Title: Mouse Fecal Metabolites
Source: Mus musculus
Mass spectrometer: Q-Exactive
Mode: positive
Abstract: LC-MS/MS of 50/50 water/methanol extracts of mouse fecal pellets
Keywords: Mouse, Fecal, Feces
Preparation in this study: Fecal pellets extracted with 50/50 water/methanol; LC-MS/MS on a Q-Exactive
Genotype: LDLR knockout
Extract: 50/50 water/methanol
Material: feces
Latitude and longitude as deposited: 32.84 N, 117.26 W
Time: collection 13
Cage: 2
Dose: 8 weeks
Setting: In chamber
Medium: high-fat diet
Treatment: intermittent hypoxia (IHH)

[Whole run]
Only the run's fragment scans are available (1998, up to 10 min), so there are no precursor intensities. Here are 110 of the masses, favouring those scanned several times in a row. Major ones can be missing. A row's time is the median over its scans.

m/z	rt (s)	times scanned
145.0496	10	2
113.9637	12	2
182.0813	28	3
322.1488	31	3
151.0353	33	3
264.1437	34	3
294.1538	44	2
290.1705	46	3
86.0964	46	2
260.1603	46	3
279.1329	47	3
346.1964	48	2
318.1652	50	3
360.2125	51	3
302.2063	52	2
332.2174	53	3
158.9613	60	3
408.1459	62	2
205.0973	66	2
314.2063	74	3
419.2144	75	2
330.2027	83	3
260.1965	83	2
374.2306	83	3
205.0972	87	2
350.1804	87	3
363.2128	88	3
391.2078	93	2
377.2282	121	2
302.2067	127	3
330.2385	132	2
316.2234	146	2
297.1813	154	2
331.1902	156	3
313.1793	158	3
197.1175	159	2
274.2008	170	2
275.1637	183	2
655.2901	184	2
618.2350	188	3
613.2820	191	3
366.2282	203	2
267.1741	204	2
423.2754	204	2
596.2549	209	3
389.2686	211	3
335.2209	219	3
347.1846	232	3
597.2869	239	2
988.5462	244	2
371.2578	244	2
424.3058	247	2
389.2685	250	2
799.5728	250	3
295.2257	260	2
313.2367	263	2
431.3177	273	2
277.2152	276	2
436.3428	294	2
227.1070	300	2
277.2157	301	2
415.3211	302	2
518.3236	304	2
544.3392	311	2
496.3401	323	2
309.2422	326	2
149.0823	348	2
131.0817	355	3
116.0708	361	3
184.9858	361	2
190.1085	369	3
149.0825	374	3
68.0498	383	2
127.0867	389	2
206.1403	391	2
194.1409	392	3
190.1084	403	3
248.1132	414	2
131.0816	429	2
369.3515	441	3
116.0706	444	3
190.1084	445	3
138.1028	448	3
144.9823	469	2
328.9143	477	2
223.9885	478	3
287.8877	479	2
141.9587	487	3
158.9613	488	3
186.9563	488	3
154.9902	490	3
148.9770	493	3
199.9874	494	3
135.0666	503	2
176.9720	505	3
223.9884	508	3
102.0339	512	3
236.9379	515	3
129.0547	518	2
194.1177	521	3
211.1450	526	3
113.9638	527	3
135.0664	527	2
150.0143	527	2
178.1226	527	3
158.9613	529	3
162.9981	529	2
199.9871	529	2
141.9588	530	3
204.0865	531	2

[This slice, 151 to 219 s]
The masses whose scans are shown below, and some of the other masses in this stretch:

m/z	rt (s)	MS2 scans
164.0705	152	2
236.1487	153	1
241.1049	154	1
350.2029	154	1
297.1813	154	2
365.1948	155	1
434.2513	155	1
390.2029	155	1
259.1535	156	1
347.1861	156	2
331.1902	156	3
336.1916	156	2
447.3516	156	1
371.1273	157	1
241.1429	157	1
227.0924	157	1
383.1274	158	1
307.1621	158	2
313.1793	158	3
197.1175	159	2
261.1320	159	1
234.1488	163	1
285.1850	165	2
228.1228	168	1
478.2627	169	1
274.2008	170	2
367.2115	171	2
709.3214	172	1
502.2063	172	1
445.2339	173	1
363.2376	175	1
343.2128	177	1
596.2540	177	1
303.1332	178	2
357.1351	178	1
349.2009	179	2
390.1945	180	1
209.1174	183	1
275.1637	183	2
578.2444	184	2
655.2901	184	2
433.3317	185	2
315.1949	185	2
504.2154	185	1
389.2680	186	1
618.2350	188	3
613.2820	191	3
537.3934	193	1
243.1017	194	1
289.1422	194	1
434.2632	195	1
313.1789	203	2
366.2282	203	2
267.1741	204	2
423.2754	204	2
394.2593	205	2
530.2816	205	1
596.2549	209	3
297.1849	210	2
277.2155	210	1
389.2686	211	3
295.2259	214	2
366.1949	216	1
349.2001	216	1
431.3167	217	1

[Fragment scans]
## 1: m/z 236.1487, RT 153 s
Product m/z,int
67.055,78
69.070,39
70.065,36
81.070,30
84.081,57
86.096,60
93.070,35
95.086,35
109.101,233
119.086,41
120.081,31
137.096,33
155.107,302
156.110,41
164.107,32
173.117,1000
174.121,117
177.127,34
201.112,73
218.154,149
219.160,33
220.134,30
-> Ion C10H22NO5+, likely [M+NH4]+ of C10H18O5; structure open. This scan alone may not settle the call. Confidence 0.91.
Possible structures for C10H18O5 [M+NH4]+ (probability): 2-Hydroxydecanedioic acid, O=C(O)CCCCCCCC(O)C(=O)O (0.22); other (0.78)
Assigned peaks: 67.055 C5H7+; 109.101 C8H13+; 119.086 C9H11+; 155.107 C9H15O2+; 173.117 C9H17O3+; 201.112 C10H17O4+

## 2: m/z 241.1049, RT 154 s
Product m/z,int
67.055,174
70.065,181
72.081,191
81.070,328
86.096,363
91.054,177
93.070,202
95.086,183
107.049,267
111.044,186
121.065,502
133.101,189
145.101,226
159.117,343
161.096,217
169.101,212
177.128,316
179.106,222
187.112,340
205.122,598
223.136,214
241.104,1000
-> Comes out with scan 1, and the two masses fit one molecule, C10H18O5, as [M+NH4]+ there and [M+Na]+ here. Without that clue: Fragments with one fitting formula: 169.101 C13H13+, 95.086 C7H11+, 91.054 C7H7+, 86.096 C5H12N+, 81.070 C6H9+, 72.081 C4H10N+, 70.065 C4H8N+, 67.055 C5H7+. Commonly read as 91.054 (benzyl or tropylium), 86.096 (leucine or isoleucine immonium), 70.065 (proline immonium), though other structures fit.

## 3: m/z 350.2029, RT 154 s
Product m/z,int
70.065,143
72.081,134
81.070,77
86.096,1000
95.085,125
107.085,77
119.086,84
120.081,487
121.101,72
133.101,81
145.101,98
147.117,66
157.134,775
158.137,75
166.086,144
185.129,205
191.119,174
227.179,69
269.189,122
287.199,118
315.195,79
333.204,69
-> Fragments with one fitting formula: 147.117 C11H15+, 145.101 C11H13+, 133.101 C10H13+, 121.101 C9H13+, 120.081 C8H10N+, 119.086 C9H11+, 107.085 C8H11+, 95.085 C7H11+, 86.096 C5H12N+, 81.070 C6H9+, 72.081 C4H10N+, 70.065 C4H8N+. Commonly read as 120.081 (phenylalanine immonium), 86.096 (leucine or isoleucine immonium), though other structures fit.

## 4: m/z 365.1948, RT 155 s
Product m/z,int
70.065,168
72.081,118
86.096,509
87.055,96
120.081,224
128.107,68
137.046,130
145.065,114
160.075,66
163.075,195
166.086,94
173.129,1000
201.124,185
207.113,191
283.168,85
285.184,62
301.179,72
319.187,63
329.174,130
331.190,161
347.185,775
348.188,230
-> Precursor loses H2O to 347.185, 2 H2O to 329.174. Fragments with one fitting formula: 120.081 C8H10N+, 87.055 C3H7N2O+, 86.096 C5H12N+, 72.081 C4H10N+, 70.065 C4H8N+. Commonly read as 120.081 (phenylalanine immonium), 86.096 (leucine or isoleucine immonium), 70.065 (proline immonium), though other structures fit.

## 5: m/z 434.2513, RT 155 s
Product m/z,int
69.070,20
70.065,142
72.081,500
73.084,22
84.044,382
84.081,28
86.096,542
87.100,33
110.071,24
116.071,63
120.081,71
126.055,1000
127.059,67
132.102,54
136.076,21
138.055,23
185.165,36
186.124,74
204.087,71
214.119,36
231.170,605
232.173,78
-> Ion C19H36N3O8+, likely [M+H]+ of C19H35N3O8; structure open. Confidence 0.88.
Assigned peaks: 70.065 C4H8N+; 72.081 C4H10N+; 84.044 C4H6NO+; 86.096 C5H12N+; 116.071 C5H10NO2+; 120.081 C8H10N+; 126.055 C6H8NO2+; 132.102 C6H14NO2+; 186.124 C8H16N3O2+; 204.087 C8H14NO5+; 231.170 C11H23N2O3+

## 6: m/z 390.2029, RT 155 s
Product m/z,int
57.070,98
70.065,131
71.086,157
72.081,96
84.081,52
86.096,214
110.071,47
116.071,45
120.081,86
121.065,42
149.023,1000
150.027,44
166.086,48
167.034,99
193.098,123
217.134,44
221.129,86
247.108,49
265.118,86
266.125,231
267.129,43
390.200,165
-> Fragments with one fitting formula: 120.081 C8H10N+, 86.096 C5H12N+, 84.081 C5H10N+, 72.081 C4H10N+, 71.086 C5H11+, 70.065 C4H8N+, 57.070 C4H9+. Commonly read as 86.096 (leucine or isoleucine immonium), though other structures fit. Ranked ion formulas (unconfirmed): C20H28N3O5+, score 0.27.

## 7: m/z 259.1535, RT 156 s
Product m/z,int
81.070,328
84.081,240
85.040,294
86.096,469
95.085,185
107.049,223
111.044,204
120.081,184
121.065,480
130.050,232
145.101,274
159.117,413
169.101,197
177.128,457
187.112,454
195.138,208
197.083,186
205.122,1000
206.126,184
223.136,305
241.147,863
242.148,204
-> Precursor loses 3 H2O to 205.122, CH2O2 + H2O to 195.138. Fragments with one fitting formula: 120.081 C8H10N+, 95.085 C7H11+, 86.096 C5H12N+, 85.040 C3H5N2O+, 84.081 C5H10N+, 81.070 C6H9+. Commonly read as 120.081 (phenylalanine immonium), 86.096 (leucine or isoleucine immonium), 84.081 (lysine or pipecolate immonium), though other structures fit.

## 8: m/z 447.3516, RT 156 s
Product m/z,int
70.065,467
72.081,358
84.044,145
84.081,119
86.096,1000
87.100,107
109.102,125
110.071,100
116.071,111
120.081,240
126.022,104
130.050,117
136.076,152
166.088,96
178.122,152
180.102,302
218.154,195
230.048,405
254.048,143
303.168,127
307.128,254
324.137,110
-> Fragments with one fitting formula: 130.050 C5H8NO3+, 120.081 C8H10N+, 116.071 C5H10NO2+, 86.096 C5H12N+, 84.081 C5H10N+, 84.044 C4H6NO+, 72.081 C4H10N+, 70.065 C4H8N+. Commonly read as 120.081 (phenylalanine immonium), 86.096 (leucine or isoleucine immonium), 70.065 (proline immonium), though other structures fit.

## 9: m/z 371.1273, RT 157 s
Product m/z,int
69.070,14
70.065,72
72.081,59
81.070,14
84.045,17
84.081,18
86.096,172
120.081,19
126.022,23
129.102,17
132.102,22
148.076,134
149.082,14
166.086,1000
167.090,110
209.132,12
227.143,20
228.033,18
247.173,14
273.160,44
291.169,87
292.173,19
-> Fragments with one fitting formula: 86.096 C5H12N+, 72.081 C4H10N+, 70.065 C4H8N+. Commonly read as 86.096 (leucine or isoleucine immonium), though other structures fit. Ranked ion formulas (unconfirmed): C16H23N2O6S+, score 0.24.

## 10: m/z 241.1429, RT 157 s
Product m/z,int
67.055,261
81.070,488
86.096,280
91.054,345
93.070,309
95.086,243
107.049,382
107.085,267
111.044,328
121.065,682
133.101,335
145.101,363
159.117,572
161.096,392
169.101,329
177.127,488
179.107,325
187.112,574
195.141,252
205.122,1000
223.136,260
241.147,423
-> Precursor loses 2 H2O to 205.122, 3 H2O to 187.112, CH2O2 + H2O to 177.127, C6H10O4 to 95.086. Fragments with one fitting formula: 133.101 C10H13+, 107.085 C8H11+, 95.086 C7H11+, 93.070 C7H9+, 91.054 C7H7+, 86.096 C5H12N+, 81.070 C6H9+, 67.055 C5H7+. Commonly read as 91.054 (benzyl or tropylium), 86.096 (leucine or isoleucine immonium), though other structures fit.

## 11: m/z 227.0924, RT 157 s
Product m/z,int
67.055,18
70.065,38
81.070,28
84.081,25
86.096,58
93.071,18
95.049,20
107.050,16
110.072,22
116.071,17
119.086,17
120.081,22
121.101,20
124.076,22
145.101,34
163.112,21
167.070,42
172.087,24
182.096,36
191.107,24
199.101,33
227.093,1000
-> Precursor loses C2H4O2 to 167.070, C5H8O4 to 95.049. Fragments with one fitting formula: 121.101 C9H13+, 120.081 C8H10N+, 119.086 C9H11+, 116.071 C5H10NO2+, 107.050 C7H7O+, 93.071 C7H9+, 84.081 C5H10N+, 81.070 C6H9+, 70.065 C4H8N+, 67.055 C5H7+. Commonly read as 120.081 (phenylalanine immonium), 84.081 (lysine or pipecolate immonium), 70.065 (proline immonium), though other structures fit.

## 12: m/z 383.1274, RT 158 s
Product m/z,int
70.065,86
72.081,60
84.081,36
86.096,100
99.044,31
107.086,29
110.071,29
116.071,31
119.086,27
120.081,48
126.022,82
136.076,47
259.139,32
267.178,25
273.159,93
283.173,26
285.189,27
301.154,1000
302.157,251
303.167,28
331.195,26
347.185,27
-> Fragments with one fitting formula: 86.096 C5H12N+, 72.081 C4H10N+, 70.065 C4H8N+. Ranked ion formulas (unconfirmed): C17H23N2O6S+, score 0.19.

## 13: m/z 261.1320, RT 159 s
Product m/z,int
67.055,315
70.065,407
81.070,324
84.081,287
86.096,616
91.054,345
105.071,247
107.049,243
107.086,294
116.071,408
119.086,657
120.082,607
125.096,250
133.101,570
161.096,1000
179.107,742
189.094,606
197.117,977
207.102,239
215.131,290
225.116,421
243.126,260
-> Precursor loses CH2O2 + H2O to 197.117, C6H12O6 to 81.070. Fragments with one fitting formula: 133.101 C10H13+, 119.086 C9H11+, 116.071 C5H10NO2+, 107.086 C8H11+, 105.071 C8H9+, 91.054 C7H7+, 86.096 C5H12N+, 84.081 C5H10N+, 81.070 C6H9+, 70.065 C4H8N+, 67.055 C5H7+. Commonly read as 91.054 (benzyl or tropylium), 86.096 (leucine or isoleucine immonium), 84.081 (lysine or pipecolate immonium), though other structures fit.

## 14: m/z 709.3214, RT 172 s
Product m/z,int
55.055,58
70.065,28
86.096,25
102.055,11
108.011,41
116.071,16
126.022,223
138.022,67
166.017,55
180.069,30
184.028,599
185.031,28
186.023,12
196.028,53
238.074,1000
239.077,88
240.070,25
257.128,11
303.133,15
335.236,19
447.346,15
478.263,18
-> Ion formula probably C33H46N6NaO10+. Another ion of the same compound would help confirm this. Confidence 0.57.
Assigned peaks: 55.055 C4H7+

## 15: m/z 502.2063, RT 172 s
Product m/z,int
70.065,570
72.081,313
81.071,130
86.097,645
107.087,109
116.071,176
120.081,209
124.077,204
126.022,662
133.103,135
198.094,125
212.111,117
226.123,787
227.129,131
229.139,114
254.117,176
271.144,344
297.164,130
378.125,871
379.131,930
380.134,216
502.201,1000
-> Fragments with one fitting formula: 120.081 C8H10N+, 116.071 C5H10NO2+, 86.097 C5H12N+, 81.071 C6H9+, 72.081 C4H10N+, 70.065 C4H8N+. Commonly read as 120.081 (phenylalanine immonium), 86.097 (leucine or isoleucine immonium), 70.065 (proline immonium), though other structures fit.

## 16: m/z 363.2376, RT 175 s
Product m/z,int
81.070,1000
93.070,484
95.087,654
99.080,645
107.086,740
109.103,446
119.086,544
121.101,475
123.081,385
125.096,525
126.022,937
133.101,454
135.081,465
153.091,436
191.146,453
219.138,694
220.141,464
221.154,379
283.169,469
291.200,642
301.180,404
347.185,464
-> Fragments with one fitting formula: 133.101 C10H13+, 121.101 C9H13+, 119.086 C9H11+, 107.086 C8H11+, 95.087 C7H11+, 93.070 C7H9+, 81.070 C6H9+.

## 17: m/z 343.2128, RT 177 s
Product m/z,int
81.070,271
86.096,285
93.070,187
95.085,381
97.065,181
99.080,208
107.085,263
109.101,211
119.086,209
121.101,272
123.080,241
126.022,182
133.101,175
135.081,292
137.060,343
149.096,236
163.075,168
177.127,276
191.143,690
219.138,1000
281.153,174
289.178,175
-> Fragments with one fitting formula: 133.101 C10H13+, 121.101 C9H13+, 119.086 C9H11+, 109.101 C8H13+, 107.085 C8H11+, 95.085 C7H11+, 93.070 C7H9+, 86.096 C5H12N+, 81.070 C6H9+. Commonly read as 86.096 (leucine or isoleucine immonium), though other structures fit. Ranked ion formulas (unconfirmed): C19H27N4O2+, score 0.34.

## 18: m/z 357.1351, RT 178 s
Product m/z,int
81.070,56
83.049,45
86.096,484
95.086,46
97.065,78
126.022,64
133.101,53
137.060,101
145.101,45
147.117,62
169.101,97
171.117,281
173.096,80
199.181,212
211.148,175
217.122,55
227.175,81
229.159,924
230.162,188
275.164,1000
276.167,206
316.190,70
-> Fragments with one fitting formula: 171.117 C13H15+, 169.101 C13H13+, 147.117 C11H15+, 133.101 C10H13+, 86.096 C5H12N+, 81.070 C6H9+. Commonly read as 86.096 (leucine or isoleucine immonium), though other structures fit.

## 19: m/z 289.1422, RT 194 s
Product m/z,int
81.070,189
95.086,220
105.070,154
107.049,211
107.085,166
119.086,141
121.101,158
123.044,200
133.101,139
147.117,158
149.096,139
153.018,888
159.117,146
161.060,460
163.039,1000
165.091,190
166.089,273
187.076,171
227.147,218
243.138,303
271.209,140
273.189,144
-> Ion formula probably C17H21O4+. Confidence 0.87.
Assigned peaks: 81.070 C6H9+; 95.086 C7H11+; 105.070 C8H9+; 107.049 C7H7O+; 107.085 C8H11+; 119.086 C9H11+; 121.101 C9H13+; 123.044 C7H7O2+; 133.101 C10H13+; 147.117 C11H15+; 149.096 C10H13O+; 153.018 C7H5O4+; 159.117 C12H15+; 161.060 C10H9O2+; 163.039 C9H7O3+; 165.091 C10H13O2+; 187.076 C12H11O2+; 243.138 C16H19O2+

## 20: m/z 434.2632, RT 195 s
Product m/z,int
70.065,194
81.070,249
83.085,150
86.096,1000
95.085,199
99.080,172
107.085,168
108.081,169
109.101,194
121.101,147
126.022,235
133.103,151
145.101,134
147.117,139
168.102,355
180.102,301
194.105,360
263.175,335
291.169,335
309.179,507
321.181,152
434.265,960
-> Ion formula probably C23H36N3O5+. This scan alone may not settle the call. Confidence 0.88.
Assigned peaks: 70.065 C4H8N+; 81.070 C6H9+; 83.085 C6H11+; 86.096 C5H12N+; 95.085 C7H11+; 99.080 C6H11O+; 107.085 C8H11+; 108.081 C7H10N+; 109.101 C8H13+; 121.101 C9H13+; 145.101 C11H13+; 147.117 C11H15+; 168.102 C9H14NO2+; 180.102 C10H14NO2+; 194.105 C10H14N2O2+•; 263.175 C15H23N2O2+; 291.169 C16H23N2O3+; 309.179 C16H25N2O4+; 321.181 C17H25N2O4+; 434.265 C23H36N3O5+ precursor

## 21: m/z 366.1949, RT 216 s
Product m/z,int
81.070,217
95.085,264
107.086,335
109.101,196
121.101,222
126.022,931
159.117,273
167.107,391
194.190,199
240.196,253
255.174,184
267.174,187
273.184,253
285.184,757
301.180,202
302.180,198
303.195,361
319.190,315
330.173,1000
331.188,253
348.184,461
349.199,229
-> Ion C16H32NO6S+, likely [M+H]+ of C16H31NO6S; structure open. Confidence 0.97.
Possible structures for C16H31NO6S [M+H]+ (probability): O=C(O)CCCCCCCCCCCCC(=O)NCCS(=O)(=O)O (in silico) (0.18); other (0.82)
Assigned peaks: 81.070 C6H9+; 95.085 C7H11+; 107.086 C8H11+; 109.101 C8H13+; 121.101 C9H13+; 126.022 C2H8NO3S+; 159.117 C12H15+; 167.107 C10H15O2+; 194.190 C13H24N+; 240.196 C14H26NO2+; 302.180 C15H28NO3S+; 330.173 C16H28NO4S+; 348.184 C16H30NO5S+

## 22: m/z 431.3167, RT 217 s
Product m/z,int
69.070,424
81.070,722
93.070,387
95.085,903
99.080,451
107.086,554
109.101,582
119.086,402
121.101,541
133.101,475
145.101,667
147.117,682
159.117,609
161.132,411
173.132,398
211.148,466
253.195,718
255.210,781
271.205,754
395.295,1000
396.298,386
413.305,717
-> Ion formula C27H43O4+; adduct and structure open. Confidence 1.00. Class: Steroids and steroid derivatives.
Assigned peaks: 69.070 C5H9+; 81.070 C6H9+; 93.070 C7H9+; 95.085 C7H11+; 99.080 C6H11O+; 107.086 C8H11+; 109.101 C8H13+; 119.086 C9H11+; 121.101 C9H13+; 133.101 C10H13+; 145.101 C11H13+; 147.117 C11H15+; 159.117 C12H15+; 161.132 C12H17+; 173.132 C13H17+; 211.148 C16H19+; 253.195 C19H25+; 255.210 C19H27+; 271.205 C19H27O+; 395.295 C27H39O2+; 413.305 C27H41O3+

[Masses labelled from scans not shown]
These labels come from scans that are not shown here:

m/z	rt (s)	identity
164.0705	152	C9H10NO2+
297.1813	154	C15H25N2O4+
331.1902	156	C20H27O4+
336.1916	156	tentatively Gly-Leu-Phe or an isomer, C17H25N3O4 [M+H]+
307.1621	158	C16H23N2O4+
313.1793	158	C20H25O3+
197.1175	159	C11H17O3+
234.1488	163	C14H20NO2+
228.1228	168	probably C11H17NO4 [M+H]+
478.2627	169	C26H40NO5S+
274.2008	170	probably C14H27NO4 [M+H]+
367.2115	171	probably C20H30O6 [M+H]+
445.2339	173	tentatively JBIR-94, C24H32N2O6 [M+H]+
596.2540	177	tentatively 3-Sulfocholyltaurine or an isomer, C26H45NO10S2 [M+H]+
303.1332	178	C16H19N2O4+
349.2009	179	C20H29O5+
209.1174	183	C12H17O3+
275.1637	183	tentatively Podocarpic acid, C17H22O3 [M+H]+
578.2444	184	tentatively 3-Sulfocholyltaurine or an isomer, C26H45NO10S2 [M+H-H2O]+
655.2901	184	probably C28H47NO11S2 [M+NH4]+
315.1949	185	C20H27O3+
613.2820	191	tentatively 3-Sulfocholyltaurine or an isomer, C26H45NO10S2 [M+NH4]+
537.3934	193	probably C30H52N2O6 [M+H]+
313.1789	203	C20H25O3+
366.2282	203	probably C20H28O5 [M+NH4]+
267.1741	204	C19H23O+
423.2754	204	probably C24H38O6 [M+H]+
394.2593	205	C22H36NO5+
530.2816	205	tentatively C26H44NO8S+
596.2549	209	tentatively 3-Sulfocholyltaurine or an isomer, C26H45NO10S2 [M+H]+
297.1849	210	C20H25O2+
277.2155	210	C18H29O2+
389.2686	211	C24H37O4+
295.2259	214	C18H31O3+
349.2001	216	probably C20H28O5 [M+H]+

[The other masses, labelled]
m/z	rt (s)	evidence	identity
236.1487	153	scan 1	probably C10H18O5 [M+NH4]+
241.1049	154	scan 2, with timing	probably [M+Na]+ of the molecule that gives 236.1487 (C10H18O5)
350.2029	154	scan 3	no label
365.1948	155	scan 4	no label
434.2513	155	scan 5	probably C19H35N3O8 [M+H]+
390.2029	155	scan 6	no label
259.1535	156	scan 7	no label
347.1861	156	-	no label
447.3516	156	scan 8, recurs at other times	no label (perhaps background, or a peak's tail)
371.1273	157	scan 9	no label
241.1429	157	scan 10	no label
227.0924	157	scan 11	no label
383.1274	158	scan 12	no label
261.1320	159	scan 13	no label
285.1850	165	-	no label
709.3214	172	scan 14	tentatively C33H46N6NaO10+
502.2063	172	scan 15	no label
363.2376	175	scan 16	no label
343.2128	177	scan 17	no label
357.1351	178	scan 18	no label
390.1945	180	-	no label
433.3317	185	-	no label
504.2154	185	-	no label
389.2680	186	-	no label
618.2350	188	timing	probably [M+Na]+ of the molecule that gives 613.2820 (tentatively 3-Sulfocholyltaurine or an isomer)
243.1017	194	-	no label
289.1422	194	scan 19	tentatively C17H21O4+
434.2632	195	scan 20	tentatively C23H36N3O5+
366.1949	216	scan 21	probably C16H31NO6S [M+H]+
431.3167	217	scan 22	C27H43O4+

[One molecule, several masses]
- At 153 s, 2 masses probably come from one molecule, C10H18O5: 236.1487 [M+NH4]+ and 241.1049 [M+Na]+.
- At 191 s, 2 masses probably come from one molecule, tentatively 3-Sulfocholyltaurine or an isomer (C26H45NO10S2): 613.2820 [M+NH4]+ and 618.2350 [M+Na]+.